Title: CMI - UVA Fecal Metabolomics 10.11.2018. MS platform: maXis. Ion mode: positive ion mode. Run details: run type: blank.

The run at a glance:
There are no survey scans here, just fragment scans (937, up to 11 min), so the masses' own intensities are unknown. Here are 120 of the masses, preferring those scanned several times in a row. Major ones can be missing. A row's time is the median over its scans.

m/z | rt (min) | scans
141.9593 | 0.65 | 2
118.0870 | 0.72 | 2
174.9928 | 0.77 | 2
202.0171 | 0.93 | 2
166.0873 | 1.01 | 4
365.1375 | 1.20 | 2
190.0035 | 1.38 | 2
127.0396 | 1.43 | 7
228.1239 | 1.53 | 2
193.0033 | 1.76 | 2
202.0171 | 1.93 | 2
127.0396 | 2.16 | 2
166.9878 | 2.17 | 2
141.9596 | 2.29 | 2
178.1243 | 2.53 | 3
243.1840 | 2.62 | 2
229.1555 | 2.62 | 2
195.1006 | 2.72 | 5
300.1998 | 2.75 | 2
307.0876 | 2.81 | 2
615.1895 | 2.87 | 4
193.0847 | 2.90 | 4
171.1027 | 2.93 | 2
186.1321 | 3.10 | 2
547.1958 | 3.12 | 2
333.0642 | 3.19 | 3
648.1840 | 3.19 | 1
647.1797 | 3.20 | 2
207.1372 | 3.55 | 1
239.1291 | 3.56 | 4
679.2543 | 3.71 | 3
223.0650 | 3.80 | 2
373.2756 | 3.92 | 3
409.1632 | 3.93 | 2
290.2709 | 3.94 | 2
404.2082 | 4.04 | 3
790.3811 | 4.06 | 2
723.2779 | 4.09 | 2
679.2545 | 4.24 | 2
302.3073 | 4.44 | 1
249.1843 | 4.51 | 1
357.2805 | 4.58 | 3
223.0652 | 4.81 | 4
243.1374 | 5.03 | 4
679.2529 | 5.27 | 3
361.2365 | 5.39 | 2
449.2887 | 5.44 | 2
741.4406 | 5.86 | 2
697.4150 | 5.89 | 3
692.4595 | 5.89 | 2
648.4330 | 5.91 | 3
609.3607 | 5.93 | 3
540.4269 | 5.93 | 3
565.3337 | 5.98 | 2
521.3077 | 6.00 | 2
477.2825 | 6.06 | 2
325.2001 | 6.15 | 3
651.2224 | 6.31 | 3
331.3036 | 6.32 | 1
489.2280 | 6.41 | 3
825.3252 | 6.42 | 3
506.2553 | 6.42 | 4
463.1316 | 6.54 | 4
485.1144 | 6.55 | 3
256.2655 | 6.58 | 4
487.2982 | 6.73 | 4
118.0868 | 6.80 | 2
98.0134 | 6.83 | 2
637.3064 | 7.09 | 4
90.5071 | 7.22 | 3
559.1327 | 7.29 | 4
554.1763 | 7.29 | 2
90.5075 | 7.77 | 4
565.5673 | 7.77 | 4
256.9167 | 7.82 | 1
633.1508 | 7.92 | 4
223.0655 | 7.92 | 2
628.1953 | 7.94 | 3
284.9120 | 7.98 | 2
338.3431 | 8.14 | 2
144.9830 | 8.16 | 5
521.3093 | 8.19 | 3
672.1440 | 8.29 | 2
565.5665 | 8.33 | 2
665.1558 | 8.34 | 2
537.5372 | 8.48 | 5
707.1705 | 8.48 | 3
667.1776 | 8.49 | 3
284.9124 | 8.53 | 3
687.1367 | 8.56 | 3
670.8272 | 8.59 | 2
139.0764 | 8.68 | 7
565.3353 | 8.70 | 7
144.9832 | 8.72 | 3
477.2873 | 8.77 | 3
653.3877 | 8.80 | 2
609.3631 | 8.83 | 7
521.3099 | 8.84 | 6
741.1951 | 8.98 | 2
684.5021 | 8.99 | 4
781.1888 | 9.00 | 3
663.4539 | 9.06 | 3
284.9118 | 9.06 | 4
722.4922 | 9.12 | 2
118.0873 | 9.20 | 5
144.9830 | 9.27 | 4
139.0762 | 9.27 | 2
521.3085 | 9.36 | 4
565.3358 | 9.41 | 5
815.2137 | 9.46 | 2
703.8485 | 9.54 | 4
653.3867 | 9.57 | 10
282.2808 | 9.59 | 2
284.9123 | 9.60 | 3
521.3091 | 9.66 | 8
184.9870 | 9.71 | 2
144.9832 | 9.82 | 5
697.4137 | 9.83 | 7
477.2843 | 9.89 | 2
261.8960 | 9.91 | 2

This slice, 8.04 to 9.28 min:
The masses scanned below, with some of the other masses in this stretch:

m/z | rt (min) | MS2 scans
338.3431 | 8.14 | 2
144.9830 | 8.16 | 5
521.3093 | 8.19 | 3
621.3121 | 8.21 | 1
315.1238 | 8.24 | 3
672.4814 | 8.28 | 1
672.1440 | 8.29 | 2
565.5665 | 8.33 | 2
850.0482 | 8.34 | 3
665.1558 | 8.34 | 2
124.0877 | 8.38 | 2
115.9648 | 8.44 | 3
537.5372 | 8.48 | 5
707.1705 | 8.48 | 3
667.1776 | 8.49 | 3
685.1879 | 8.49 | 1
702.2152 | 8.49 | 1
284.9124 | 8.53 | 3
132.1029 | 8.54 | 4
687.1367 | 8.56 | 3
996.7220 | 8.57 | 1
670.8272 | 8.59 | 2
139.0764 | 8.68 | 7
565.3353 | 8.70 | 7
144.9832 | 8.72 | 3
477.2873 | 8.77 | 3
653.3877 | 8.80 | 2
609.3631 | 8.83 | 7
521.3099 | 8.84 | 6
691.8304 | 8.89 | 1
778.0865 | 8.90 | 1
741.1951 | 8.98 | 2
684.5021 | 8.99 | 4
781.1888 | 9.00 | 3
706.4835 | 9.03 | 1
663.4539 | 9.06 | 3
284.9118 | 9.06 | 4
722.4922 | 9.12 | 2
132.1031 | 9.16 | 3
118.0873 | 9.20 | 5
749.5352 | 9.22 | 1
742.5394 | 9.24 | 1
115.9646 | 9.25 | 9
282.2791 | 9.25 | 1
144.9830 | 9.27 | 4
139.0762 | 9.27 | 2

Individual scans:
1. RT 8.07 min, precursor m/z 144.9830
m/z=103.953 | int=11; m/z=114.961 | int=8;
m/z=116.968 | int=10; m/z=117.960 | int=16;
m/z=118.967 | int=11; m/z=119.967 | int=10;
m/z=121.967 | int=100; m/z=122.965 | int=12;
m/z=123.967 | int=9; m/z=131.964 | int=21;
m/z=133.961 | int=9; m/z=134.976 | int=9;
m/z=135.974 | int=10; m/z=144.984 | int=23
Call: Reads as inorganic or metal-containing ion.

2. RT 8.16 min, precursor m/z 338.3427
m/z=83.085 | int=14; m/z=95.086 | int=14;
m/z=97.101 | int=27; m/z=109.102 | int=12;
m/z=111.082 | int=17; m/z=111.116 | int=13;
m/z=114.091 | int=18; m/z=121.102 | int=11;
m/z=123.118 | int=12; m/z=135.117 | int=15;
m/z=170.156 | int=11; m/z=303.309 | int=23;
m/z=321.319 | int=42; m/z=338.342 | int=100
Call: Ion formula C22H44NO+; adduct and structure open. Class: Fatty Acyls.
Peak formulas, by exact mass: 83.085 C6H11+; 95.086 C7H11+; 97.101 C7H13+; 109.102 C8H13+; 111.082 C7H11O+; 111.116 C8H15+; 114.091 C6H12NO+; 121.102 C9H13+; 123.118 C9H15+; 135.117 C10H15+; 338.342 C22H44NO+ (precursor)

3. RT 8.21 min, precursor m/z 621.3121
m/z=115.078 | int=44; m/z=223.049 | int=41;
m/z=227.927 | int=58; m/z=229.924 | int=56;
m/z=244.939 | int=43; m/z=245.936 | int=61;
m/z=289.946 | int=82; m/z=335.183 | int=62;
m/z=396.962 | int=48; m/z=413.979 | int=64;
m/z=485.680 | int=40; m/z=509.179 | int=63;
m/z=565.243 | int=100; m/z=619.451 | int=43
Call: Ion formula C33H51O7P2+; adduct and structure open. A better scan would help confirm this. Much of the strong signal is not assigned to this ion.

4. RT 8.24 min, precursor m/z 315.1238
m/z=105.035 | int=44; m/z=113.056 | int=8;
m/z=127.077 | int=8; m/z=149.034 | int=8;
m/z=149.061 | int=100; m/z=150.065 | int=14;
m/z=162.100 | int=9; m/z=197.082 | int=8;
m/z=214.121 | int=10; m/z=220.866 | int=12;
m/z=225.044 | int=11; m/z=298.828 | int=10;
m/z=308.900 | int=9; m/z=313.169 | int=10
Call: Tentative composition C18H19O5+. Much of the strong signal is not assigned to this ion.

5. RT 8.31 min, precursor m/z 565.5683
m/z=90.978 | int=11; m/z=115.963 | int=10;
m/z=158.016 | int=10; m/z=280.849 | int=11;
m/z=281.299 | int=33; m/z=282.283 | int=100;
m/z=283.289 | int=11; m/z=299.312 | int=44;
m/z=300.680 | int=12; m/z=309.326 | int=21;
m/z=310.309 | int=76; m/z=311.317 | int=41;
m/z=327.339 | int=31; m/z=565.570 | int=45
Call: Tentative composition C36H73N2O2+.

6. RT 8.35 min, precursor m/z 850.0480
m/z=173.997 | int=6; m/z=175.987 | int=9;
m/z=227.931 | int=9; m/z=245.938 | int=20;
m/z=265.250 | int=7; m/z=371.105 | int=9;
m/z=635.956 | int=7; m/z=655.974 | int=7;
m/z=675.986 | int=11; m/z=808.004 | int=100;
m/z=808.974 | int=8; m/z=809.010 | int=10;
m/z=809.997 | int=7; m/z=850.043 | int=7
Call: Losses from the precursor: C3H6 to 808.004. No formula scored well. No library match.

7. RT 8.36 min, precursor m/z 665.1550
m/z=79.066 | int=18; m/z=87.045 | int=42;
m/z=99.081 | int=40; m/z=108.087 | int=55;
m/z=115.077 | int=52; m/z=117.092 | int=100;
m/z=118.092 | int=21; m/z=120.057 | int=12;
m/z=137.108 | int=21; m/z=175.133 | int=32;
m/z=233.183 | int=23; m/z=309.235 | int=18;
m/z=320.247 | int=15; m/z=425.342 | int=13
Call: Fragments with one fitting formula: 137.108 C8H13N2+, 117.092 C6H13O2+, 115.077 C6H11O2+, 99.081 C6H11O+, 87.045 C4H7O2+. No formula scored well. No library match.

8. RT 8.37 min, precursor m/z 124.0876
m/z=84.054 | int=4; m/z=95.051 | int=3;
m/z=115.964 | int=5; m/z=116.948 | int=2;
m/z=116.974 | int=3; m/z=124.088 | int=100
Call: Tentative composition C6H10N3+. A better scan would help confirm this.

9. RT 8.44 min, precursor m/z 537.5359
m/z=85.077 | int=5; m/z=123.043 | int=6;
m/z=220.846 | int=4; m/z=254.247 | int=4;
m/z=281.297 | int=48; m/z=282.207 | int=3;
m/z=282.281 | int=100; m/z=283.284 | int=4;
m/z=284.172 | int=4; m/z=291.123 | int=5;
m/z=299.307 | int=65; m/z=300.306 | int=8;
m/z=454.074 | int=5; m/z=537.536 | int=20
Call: Tentatively N-[2-(hexadecanoylamino)ethyl]hexadecanamide, CCCCCCCCCCCCCCCC(=O)NCCNC(=O)CCCCCCCCCCCCCCC or a related isomer (C34H68N2O2, [M+H]+).
Peak formulas, by exact mass: 85.077 C4H9N2+; 123.043 C7H7O2+; 254.247 C16H32NO+; 281.297 C18H37N2+; 282.281 C18H36NO+; 299.307 C18H39N2O+; 537.536 C34H69N2O2+ (precursor)

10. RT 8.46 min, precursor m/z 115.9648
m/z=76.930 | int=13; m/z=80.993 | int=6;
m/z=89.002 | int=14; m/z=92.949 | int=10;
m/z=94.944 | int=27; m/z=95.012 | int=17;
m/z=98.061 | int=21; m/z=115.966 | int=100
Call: Reads as inorganic or metal-containing ion. A better scan would help confirm this.

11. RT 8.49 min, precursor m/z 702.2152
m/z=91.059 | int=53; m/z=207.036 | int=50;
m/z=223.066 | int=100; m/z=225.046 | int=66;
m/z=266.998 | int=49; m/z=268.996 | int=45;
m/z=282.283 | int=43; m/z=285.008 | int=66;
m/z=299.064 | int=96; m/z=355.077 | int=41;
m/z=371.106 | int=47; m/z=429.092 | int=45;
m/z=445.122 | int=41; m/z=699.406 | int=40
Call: Reads as siloxane background ion. A better scan would help confirm this.

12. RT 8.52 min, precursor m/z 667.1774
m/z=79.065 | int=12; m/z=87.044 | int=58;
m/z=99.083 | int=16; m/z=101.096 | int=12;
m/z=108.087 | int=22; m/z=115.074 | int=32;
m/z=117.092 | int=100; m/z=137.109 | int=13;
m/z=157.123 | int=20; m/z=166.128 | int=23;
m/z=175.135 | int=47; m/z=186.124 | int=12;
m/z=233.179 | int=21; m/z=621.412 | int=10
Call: Reads as siloxane background ion. A better scan would help confirm this.

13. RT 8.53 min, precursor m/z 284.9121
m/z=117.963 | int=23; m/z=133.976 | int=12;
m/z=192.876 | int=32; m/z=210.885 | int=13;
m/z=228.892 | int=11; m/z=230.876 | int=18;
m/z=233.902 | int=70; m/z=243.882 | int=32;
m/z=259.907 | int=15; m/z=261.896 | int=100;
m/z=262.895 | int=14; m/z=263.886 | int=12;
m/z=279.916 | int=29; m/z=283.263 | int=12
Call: Reads as inorganic or metal-containing ion. A better scan would help confirm this.

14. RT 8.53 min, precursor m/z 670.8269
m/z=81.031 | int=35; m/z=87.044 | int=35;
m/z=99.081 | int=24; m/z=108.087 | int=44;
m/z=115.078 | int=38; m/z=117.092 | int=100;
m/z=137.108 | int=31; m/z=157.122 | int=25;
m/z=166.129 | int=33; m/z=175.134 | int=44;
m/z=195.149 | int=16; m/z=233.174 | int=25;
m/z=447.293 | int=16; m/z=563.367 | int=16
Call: Fragments with one fitting formula: 137.108 C8H13N2+, 87.044 C4H7O2+. No formula scored well. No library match.

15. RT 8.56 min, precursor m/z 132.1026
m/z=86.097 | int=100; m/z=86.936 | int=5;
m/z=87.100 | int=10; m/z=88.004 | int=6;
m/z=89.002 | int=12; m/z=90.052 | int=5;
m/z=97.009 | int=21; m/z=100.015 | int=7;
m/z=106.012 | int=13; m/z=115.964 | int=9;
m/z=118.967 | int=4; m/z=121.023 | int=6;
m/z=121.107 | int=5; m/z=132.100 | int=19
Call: Tentatively Leucine, CC(C)CC(N)C(=O)O or a related isomer (C6H13NO2, [M+H]+). Class: Carboxylic acids and derivatives. A better scan would help confirm this.
Peak formulas, by exact mass: 86.097 C5H12N+

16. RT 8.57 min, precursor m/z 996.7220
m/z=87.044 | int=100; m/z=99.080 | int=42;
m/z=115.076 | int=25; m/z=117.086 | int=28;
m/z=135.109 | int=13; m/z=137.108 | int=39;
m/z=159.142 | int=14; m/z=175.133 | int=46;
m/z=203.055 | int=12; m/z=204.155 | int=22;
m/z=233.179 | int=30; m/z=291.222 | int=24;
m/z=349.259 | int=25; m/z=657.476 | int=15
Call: Fragments with one fitting formula: 137.108 C8H13N2+, 115.076 C6H11O2+, 87.044 C4H7O2+. No formula scored well. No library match.

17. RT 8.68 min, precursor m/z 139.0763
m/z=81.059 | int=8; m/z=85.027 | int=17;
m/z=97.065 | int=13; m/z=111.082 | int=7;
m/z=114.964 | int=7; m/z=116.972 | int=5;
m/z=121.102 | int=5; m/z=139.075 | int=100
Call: Ion C8H11O2+, likely [M+H]+ of C8H10O2; structure open.
Chance of each structure for C8H10O2 [M+H]+: 3-Acetyl-2,5-dimethylfuran, CC(=O)c1cc(C)oc1C, p=0.41; 1,5-dimethyl-7-oxabicyclo[2.2.1]hept-5-en-2-one, CC1=CC2(C)OC1CC2=O, p=0.05; hexa-1,2,4-trienyl acetate, CC=CC=C=COC(C)=O, p=0.04; something else, p=0.50
Peak formulas, by exact mass: 85.027 C4H5O2+; 97.065 C6H9O+; 111.082 C7H11O+; 139.075 C8H11O2+ (precursor)

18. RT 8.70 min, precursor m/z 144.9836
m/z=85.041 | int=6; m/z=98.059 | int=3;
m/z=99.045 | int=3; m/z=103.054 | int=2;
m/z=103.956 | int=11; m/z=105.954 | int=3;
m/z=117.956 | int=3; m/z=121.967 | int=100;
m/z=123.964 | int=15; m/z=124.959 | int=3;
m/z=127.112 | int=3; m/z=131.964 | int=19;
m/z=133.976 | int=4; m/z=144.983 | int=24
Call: Reads as inorganic or metal-containing ion.

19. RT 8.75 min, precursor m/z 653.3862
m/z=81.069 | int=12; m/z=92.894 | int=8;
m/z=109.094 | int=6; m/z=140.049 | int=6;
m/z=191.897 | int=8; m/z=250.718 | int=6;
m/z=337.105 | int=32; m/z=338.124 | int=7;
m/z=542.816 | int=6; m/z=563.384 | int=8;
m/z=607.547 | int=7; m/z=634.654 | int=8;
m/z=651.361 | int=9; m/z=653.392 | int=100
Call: No formula scored well. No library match.

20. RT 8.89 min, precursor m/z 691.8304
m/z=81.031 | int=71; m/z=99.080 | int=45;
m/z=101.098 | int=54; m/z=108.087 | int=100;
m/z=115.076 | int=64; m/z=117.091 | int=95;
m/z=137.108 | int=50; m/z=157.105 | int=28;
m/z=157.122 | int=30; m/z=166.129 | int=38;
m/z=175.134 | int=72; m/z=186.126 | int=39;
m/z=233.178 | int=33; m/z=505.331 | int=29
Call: Fragments with one fitting formula: 137.108 C8H13N2+. No formula scored well. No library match.

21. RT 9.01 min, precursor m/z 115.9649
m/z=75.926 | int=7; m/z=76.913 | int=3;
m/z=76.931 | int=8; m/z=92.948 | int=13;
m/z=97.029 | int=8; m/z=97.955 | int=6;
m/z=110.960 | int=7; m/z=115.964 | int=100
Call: Reads as inorganic or metal-containing ion.

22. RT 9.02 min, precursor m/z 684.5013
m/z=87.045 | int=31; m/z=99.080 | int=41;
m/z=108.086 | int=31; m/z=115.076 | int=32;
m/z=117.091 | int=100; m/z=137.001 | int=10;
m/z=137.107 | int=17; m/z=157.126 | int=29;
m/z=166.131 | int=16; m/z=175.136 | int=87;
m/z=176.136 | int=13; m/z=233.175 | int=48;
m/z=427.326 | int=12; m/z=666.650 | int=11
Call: Fragments with one fitting formula: 137.107 C8H13N2+, 87.045 C4H7O2+. No formula scored well. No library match.

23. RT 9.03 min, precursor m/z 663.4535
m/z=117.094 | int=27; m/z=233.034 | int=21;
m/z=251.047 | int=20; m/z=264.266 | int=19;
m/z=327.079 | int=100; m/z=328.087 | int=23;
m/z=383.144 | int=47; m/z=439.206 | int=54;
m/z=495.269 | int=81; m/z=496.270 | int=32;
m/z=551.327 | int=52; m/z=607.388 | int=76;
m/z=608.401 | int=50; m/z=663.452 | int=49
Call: Likely Tris(2,4-di-tert-butylphenyl)phosphate, CC(C)(C)c1ccc(OP(=O)(Oc2ccc(C(C)(C)C)cc2C(C)(C)C)Oc2ccc(C(C)(C)C)cc2C(C)(C)C)c(C(C)(C)C)c1 or a close isomer (C42H63O4P, [M+H]+).
Chance of each structure for C42H63O4P [M+H]+: Tris(2,4-di-tert-butylphenyl)phosphate, CC(C)(C)c1ccc(OP(=O)(Oc2ccc(C(C)(C)C)cc2C(C)(C)C)Oc2ccc(C(C)(C)C)cc2C(C)(C)C)c(C(C)(C)C)c1, p=0.50; tris(3,4-ditert-butylphenyl) phosphate, CC(C)(C)c1ccc(OP(=O)(Oc2ccc(C(C)(C)C)c(C(C)(C)C)c2)Oc2ccc(C(C)(C)C)c(C(C)(C)C)c2)cc1C(C)(C)C, p=0.04; tris(2,6-ditert-butylphenyl) phosphate, CC(C)(C)c1cccc(C(C)(C)C)c1OP(=O)(Oc1c(C(C)(C)C)cccc1C(C)(C)C)Oc1c(C(C)(C)C)cccc1C(C)(C)C, p=0.03; tris(2,3-ditert-butylphenyl) phosphate, CC(C)(C)c1cccc(OP(=O)(Oc2cccc(C(C)(C)C)c2C(C)(C)C)Oc2cccc(C(C)(C)C)c2C(C)(C)C)c1C(C)(C)C, p=0.03; something else, p=0.40
Peak formulas, by exact mass: 251.047 C12H12O4P+; 439.206 C26H32O4P+; 495.269 C30H40O4P+; 551.327 C34H48O4P+; 607.388 C38H56O4P+; 608.401 C38H57O4P+•; 663.452 C42H64O4P+ (precursor)

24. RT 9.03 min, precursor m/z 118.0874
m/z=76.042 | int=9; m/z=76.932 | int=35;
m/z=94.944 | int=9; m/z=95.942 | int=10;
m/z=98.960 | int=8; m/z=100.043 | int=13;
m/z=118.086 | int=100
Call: Tentative composition C5H12NO2+. A better scan would help confirm this.

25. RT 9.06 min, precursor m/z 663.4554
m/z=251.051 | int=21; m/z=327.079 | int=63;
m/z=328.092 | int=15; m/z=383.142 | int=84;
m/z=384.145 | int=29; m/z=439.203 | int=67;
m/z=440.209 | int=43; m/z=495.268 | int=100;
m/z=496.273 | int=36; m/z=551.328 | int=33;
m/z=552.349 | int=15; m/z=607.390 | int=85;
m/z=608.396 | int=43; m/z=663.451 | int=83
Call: Tentative: Tris(2,4-di-tert-butylphenyl)phosphate (C42H63O4P, [M+H]+), CC(C)(C)c1ccc(OP(=O)(Oc2ccc(C(C)(C)C)cc2C(C)(C)C)Oc2ccc(C(C)(C)C)cc2C(C)(C)C)c(C(C)(C)C)c1, or a close isomer. Compound class: Organic phosphoric acids and derivatives.
Peak formulas, by exact mass: 383.142 C22H24O4P+; 439.203 C26H32O4P+; 440.209 C26H33O4P+•; 495.268 C30H40O4P+; 551.328 C34H48O4P+; 607.390 C38H56O4P+; 608.396 C38H57O4P+•; 663.451 C42H64O4P+ (precursor)

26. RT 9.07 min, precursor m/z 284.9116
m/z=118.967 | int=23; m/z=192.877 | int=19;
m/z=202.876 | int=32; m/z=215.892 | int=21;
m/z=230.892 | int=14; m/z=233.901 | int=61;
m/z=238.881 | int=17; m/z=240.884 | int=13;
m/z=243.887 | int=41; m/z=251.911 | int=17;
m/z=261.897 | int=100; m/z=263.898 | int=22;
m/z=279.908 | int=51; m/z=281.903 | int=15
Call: Reads as inorganic or metal-containing ion. A better scan would help confirm this.

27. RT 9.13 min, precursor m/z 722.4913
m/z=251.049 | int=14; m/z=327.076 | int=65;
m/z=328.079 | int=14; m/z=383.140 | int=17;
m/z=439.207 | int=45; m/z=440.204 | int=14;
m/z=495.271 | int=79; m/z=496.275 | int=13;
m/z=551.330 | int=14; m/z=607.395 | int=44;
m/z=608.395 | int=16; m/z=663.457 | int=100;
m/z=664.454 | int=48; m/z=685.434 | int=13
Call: Tentative composition C44H69NO5P+.
Peak formulas, by exact mass: 327.076 C18H16O4P+; 383.140 C22H24O4P+; 439.207 C26H32O4P+; 551.330 C34H48O4P+; 608.395 C38H57O4P+•; 663.457 C42H64O4P+; 664.454 C41H63NO4P+

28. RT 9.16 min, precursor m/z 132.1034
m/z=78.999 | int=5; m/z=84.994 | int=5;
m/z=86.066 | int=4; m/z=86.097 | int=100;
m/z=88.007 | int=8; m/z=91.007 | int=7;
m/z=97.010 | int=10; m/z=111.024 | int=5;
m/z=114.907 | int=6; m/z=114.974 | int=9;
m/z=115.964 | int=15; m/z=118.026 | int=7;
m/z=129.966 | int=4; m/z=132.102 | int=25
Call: Tentatively Leucine, CC(C)CC(N)C(=O)O or a related isomer (C6H13NO2, [M+H]+). Class: Carboxylic acids and derivatives.
Peak formulas, by exact mass: 86.097 C5H12N+; 132.102 C6H14NO2+ (precursor)

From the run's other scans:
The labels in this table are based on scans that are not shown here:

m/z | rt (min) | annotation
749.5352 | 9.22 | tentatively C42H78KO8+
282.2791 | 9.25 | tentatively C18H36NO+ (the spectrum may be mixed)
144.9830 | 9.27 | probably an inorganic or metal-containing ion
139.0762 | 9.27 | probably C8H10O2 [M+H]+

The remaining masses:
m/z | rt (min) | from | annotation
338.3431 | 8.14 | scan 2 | C22H44NO+
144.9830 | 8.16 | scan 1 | probably an inorganic or metal-containing ion
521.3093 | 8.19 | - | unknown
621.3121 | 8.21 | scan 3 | probably C33H51O7P2+ (the spectrum may be mixed)
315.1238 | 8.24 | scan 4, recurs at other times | tentatively C18H19O5+ (the spectrum may be mixed) (perhaps background, or a peak's tail)
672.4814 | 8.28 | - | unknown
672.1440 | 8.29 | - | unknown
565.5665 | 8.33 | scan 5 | tentatively C36H73N2O2+
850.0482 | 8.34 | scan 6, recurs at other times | unknown (perhaps background, or a peak's tail)
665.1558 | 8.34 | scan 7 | unknown
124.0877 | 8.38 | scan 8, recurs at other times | tentatively C6H10N3+ (perhaps background, or a peak's tail)
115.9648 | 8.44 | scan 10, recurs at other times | probably an inorganic or metal-containing ion (perhaps background, or a peak's tail)
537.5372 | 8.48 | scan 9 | tentatively N-[2-(hexadecanoylamino)ethyl]hexadecanamide or an isomer, C34H68N2O2 [M+H]+, usually a lab contaminant
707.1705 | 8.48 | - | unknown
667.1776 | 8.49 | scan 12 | probably a siloxane background ion
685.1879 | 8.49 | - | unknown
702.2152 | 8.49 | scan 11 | probably a siloxane background ion
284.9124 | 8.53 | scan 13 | probably an inorganic or metal-containing ion
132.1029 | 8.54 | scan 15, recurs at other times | tentatively Leucine or an isomer, C6H13NO2 [M+H]+ (perhaps background, or a peak's tail)
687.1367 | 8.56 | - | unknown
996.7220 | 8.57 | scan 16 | unknown
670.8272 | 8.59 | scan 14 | unknown
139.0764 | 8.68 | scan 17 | probably C8H10O2 [M+H]+
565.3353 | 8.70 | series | likely a PEG-type polymer or detergent, in a series with steps of C2H4O
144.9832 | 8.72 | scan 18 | probably an inorganic or metal-containing ion
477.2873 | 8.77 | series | likely a PEG-type polymer or detergent, in a series with steps of C2H4O
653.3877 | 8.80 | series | likely a PEG-type polymer or detergent, in a series with steps of C2H4O
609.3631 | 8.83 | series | likely a PEG-type polymer or detergent, in a series with steps of C2H4O
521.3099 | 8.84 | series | likely a PEG-type polymer or detergent, in a series with steps of C2H4O
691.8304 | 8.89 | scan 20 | unknown
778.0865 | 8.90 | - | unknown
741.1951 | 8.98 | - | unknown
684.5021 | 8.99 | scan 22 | unknown
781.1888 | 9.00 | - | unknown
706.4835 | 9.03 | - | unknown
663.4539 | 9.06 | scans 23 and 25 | likely Tris(2,4-di-tert-butylphenyl)phosphate or an isomer, C42H63O4P [M+H]+, usually a lab contaminant
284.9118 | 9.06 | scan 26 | probably an inorganic or metal-containing ion
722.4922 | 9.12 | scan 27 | tentatively C44H69NO5P+
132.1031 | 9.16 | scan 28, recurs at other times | tentatively Leucine or an isomer, C6H13NO2 [M+H]+ (perhaps background, or a peak's tail)
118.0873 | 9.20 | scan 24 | tentatively C5H12NO2+
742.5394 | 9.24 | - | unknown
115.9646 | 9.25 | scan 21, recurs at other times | probably an inorganic or metal-containing ion (perhaps background, or a peak's tail)